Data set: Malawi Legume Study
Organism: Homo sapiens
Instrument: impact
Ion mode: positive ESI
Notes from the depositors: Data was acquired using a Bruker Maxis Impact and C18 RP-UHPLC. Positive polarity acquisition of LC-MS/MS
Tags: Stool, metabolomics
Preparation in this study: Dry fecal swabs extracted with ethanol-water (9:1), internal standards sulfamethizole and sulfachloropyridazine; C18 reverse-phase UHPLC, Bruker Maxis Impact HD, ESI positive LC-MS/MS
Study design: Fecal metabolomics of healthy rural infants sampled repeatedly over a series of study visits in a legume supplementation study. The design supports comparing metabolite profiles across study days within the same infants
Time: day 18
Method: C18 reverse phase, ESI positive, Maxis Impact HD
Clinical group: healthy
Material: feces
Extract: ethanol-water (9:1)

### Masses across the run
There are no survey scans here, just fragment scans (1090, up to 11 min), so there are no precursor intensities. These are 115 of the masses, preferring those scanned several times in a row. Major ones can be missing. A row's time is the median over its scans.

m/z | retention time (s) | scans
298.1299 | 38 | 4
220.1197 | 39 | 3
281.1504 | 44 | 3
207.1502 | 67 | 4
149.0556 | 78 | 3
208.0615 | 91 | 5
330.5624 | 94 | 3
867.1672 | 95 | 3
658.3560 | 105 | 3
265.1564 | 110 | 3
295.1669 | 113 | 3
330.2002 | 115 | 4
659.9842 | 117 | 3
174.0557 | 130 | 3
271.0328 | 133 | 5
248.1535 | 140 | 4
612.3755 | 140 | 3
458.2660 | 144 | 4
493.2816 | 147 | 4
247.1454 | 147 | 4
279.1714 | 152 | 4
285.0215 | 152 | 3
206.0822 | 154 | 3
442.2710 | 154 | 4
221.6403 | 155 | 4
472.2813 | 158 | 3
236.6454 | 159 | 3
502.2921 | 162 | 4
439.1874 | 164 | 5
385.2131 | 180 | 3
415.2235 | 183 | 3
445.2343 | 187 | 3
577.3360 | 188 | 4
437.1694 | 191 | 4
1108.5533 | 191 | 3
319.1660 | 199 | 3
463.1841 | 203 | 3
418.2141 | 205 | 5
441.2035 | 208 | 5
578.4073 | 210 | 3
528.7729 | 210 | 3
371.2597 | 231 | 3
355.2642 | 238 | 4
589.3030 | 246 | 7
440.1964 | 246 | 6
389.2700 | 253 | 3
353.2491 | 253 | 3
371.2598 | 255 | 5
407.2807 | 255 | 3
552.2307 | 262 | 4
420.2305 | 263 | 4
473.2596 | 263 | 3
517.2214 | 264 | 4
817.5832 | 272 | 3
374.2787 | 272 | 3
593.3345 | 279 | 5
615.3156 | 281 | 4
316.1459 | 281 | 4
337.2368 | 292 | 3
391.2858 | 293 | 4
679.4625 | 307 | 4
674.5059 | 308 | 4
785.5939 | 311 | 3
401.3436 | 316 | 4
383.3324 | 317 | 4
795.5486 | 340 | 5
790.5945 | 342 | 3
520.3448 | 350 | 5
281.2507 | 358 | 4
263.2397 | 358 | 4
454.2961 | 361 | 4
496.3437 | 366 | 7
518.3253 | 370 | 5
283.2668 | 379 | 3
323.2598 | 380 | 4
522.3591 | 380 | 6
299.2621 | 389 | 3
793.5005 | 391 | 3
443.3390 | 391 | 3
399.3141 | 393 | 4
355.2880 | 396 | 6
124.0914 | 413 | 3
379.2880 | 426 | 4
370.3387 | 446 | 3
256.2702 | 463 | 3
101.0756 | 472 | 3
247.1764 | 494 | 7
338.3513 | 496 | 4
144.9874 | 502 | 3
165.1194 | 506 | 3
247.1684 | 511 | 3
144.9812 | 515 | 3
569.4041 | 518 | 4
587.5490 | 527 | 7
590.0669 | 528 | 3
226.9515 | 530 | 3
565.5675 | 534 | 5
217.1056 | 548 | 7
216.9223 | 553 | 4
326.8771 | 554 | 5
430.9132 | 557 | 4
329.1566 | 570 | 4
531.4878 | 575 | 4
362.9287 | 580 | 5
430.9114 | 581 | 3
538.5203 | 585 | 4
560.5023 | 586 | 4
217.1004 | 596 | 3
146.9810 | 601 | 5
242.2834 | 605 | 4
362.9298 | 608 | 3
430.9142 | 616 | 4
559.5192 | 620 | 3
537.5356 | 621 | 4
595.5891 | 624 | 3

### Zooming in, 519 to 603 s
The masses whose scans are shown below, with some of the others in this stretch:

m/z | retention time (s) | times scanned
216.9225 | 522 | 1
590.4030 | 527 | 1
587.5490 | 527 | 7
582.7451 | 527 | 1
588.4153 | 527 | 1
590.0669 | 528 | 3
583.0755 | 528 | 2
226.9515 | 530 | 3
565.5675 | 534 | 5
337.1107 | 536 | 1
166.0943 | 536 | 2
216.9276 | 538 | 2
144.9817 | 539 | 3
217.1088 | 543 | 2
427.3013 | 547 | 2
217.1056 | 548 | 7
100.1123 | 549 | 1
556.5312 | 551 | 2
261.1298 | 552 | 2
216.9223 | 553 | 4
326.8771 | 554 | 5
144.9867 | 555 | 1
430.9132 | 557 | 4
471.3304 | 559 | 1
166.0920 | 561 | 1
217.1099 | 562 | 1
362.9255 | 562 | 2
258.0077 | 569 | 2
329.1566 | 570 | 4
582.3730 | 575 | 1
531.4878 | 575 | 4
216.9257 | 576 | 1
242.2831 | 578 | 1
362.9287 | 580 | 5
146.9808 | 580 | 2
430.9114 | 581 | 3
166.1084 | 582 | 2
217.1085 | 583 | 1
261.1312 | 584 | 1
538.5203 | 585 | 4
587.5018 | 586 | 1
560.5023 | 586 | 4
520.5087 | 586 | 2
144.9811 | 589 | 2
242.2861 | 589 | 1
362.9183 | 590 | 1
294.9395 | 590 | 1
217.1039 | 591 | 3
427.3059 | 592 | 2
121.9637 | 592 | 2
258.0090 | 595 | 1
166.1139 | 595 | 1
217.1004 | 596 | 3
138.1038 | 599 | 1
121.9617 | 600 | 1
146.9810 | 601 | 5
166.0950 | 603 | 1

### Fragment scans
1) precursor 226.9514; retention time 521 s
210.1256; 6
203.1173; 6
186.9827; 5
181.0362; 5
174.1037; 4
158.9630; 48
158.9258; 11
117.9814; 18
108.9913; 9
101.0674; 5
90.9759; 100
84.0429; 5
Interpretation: Reads as salt cluster ion. (p = 0.80)

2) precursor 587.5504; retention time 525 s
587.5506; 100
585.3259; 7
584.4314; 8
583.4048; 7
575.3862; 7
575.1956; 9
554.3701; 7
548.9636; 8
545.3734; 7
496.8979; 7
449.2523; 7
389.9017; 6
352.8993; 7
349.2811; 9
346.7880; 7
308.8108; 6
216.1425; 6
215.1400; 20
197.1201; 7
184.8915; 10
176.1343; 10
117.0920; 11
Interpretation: Tentative composition C36H72N2NaO2+. This ion alone may not settle the call.

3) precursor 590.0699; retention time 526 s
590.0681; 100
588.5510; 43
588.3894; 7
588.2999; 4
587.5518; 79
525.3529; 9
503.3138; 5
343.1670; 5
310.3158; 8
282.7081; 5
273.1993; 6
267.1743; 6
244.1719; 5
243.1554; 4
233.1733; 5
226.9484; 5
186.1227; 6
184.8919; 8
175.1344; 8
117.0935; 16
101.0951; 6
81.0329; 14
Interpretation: Reads as inorganic or metal-containing ion. (p = 0.80)

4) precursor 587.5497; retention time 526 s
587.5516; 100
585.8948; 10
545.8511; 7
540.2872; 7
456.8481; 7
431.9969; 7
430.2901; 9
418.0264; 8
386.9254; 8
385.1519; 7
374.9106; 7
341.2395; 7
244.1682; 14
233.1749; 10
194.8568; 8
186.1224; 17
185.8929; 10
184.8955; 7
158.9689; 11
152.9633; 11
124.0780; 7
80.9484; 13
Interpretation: Tentative composition C36H72N2NaO2+. This ion alone may not settle the call.

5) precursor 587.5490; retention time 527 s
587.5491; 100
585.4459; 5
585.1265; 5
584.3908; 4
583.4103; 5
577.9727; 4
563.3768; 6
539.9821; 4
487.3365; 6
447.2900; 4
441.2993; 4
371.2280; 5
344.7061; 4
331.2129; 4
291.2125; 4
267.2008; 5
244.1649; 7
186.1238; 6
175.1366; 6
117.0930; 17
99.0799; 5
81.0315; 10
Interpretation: Tentative composition C36H72N2NaO2+. This ion alone may not settle the call.

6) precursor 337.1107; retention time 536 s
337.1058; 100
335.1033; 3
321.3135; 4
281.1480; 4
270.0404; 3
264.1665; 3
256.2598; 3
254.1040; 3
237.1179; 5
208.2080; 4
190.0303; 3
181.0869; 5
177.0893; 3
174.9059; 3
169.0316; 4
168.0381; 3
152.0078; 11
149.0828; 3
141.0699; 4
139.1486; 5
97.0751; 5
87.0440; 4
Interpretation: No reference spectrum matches. Formula: undetermined. Small ions: 141.0699 C11H9+, 87.0440 C4H7O2+.

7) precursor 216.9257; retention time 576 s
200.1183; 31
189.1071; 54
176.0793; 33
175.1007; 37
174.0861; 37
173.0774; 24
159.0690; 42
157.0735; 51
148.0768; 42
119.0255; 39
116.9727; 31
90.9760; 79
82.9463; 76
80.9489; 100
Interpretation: Reads as inorganic or metal-containing ion. A better scan would help confirm this. (p = 0.64)

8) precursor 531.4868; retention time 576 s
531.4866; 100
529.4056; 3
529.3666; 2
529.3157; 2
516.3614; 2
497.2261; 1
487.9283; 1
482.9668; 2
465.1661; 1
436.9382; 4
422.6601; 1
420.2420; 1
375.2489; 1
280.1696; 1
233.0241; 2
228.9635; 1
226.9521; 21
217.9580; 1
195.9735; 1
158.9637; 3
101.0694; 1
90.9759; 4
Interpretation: Ion formula C32H64N2NaO2+; adduct and structure open. This ion alone may not settle the call.

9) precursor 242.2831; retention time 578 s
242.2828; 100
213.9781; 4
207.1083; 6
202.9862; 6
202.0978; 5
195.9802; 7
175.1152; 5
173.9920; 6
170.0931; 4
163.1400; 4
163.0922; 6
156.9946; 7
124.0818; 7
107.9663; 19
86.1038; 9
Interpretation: Ion formula C16H36N+; adduct and structure open. A better scan would help confirm this.

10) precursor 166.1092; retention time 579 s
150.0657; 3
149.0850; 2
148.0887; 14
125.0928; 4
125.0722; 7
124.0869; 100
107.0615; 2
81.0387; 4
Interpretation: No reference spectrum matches. Formula: undetermined.

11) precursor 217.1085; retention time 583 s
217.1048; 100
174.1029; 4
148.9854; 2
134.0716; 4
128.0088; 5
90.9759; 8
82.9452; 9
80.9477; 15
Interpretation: Reads as inorganic or metal-containing ion. (p = 0.80)

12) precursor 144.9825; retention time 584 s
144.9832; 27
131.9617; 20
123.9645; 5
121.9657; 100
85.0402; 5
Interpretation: Reads as inorganic or metal-containing ion. (p = 0.80)

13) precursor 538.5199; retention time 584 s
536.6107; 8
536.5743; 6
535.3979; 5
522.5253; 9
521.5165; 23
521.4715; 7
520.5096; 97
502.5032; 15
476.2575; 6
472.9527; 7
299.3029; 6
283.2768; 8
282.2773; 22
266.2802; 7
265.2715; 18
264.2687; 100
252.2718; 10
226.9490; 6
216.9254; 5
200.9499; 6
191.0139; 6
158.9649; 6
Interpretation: ceramide; Cer 18:1;O2/16:0; C34H67NO3; [M+H]+.
Peak formulas, by exact mass: 520.5096 C34H66NO2+ (H2O lost) | 282.2773 C18H36NO+ | 264.2687 C18H34N+

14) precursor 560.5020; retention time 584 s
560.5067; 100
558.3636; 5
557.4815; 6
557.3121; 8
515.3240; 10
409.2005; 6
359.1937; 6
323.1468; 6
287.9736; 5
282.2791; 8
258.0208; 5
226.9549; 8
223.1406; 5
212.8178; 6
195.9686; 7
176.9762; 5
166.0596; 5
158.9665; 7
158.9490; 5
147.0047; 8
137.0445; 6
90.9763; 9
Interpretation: Comes out with scan 13, and together they fit one molecule, C34H67NO3, as [M+H]+ there and [M+Na]+ here. Going by this scan only: Tentative composition C36H66NO3+. A better scan would help confirm this.

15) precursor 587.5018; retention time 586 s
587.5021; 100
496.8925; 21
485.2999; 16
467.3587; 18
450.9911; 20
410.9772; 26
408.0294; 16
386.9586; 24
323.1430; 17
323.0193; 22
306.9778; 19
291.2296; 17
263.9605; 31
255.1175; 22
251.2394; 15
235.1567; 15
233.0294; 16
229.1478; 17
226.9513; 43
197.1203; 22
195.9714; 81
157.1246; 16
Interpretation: Tentative composition C38H67O4+. A better scan would help confirm this.

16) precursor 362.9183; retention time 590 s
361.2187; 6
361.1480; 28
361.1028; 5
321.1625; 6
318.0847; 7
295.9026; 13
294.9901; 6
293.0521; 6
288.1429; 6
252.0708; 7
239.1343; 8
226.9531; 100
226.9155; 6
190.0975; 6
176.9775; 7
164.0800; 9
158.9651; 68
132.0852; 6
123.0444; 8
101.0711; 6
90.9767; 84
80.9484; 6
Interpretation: Reads as inorganic or metal-containing ion. (p = 0.80)

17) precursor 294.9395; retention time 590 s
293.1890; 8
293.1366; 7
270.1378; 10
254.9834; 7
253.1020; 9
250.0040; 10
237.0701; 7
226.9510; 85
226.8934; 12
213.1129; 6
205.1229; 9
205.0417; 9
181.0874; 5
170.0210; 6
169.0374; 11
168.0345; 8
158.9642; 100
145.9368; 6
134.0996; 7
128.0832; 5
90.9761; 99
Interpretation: Reads as salt cluster ion. (p = 0.80)

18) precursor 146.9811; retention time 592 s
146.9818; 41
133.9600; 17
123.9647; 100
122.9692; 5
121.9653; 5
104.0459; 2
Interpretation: Reads as inorganic or metal-containing ion. (p = 0.80)

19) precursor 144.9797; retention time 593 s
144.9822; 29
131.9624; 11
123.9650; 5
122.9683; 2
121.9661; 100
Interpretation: Reads as inorganic or metal-containing ion. A better scan would help confirm this. (p = 0.65)

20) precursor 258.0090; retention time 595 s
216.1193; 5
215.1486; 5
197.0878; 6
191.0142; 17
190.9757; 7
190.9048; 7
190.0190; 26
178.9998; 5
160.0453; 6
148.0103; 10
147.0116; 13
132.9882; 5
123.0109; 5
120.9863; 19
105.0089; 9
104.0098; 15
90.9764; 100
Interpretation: Reads as inorganic or metal-containing ion. A better scan would help confirm this. (p = 0.53)

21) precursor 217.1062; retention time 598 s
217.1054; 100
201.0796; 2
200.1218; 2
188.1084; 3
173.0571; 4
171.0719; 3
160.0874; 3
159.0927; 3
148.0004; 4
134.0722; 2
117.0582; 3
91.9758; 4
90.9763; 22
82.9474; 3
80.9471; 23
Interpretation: Reads as inorganic or metal-containing ion. (p = 0.80)

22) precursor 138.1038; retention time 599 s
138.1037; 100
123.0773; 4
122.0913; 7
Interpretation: Tentative composition C7H12N3+. A better scan would help confirm this.

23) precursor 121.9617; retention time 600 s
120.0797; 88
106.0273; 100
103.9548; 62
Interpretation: Reads as inorganic or metal-containing ion. A better scan would help confirm this. (p = 0.56)

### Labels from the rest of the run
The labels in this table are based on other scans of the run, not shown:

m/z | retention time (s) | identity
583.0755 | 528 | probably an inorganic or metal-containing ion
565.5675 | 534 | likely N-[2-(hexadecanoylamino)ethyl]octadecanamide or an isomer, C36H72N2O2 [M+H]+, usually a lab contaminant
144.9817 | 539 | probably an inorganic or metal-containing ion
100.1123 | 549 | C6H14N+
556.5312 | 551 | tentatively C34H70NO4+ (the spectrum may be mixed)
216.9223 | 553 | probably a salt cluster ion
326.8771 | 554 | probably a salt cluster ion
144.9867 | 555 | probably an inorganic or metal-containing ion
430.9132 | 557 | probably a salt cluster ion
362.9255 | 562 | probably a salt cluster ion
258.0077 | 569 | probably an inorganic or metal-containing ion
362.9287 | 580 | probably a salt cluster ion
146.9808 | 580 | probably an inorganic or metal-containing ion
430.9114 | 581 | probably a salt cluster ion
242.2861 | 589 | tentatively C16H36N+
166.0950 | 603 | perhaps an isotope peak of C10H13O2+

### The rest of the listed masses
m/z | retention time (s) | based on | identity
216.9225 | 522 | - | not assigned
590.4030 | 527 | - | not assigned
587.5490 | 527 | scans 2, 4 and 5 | tentatively C36H72N2NaO2+
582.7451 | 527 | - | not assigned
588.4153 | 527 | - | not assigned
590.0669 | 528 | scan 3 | probably an inorganic or metal-containing ion
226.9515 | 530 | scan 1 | probably a salt cluster ion
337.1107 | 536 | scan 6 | not assigned
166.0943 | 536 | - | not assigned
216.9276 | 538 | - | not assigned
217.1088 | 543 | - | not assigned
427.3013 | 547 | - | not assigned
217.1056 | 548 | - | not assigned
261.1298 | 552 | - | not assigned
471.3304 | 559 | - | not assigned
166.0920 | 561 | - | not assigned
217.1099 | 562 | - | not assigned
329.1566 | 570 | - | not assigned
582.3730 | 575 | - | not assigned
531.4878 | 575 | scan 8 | probably C32H64N2NaO2+
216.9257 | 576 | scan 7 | probably an inorganic or metal-containing ion
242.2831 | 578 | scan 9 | probably C16H36N+
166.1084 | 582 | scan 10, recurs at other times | not assigned (perhaps background, or a peak's tail)
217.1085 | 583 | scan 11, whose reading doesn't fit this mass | not assigned
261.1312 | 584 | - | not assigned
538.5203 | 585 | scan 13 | Cer 18:1;O2/16:0, C34H67NO3 [M+H]+
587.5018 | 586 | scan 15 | tentatively C38H67O4+
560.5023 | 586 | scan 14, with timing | tentatively C36H66NO3+, though it may just be [M+Na]+ of the molecule that gives 538.5203 (Cer 18:1;O2/16:0)
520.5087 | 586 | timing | probably [M+H-H2O]+ of the molecule that gives 538.5203 (Cer 18:1;O2/16:0)
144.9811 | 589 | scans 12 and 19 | probably an inorganic or metal-containing ion
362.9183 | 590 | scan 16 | probably an inorganic or metal-containing ion
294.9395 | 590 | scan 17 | probably a salt cluster ion
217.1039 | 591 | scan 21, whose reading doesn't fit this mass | not assigned
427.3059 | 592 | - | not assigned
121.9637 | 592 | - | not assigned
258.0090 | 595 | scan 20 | probably an inorganic or metal-containing ion
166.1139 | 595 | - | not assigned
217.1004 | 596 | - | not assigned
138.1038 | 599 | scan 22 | tentatively C7H12N3+
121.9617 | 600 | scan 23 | probably an inorganic or metal-containing ion
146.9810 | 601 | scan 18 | probably an inorganic or metal-containing ion

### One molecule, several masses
- At 585 s, 2 masses probably come from one molecule, Cer 18:1;O2/16:0 (C34H67NO3): 538.5203 [M+H]+ and 520.5087 [M+H-H2O]+.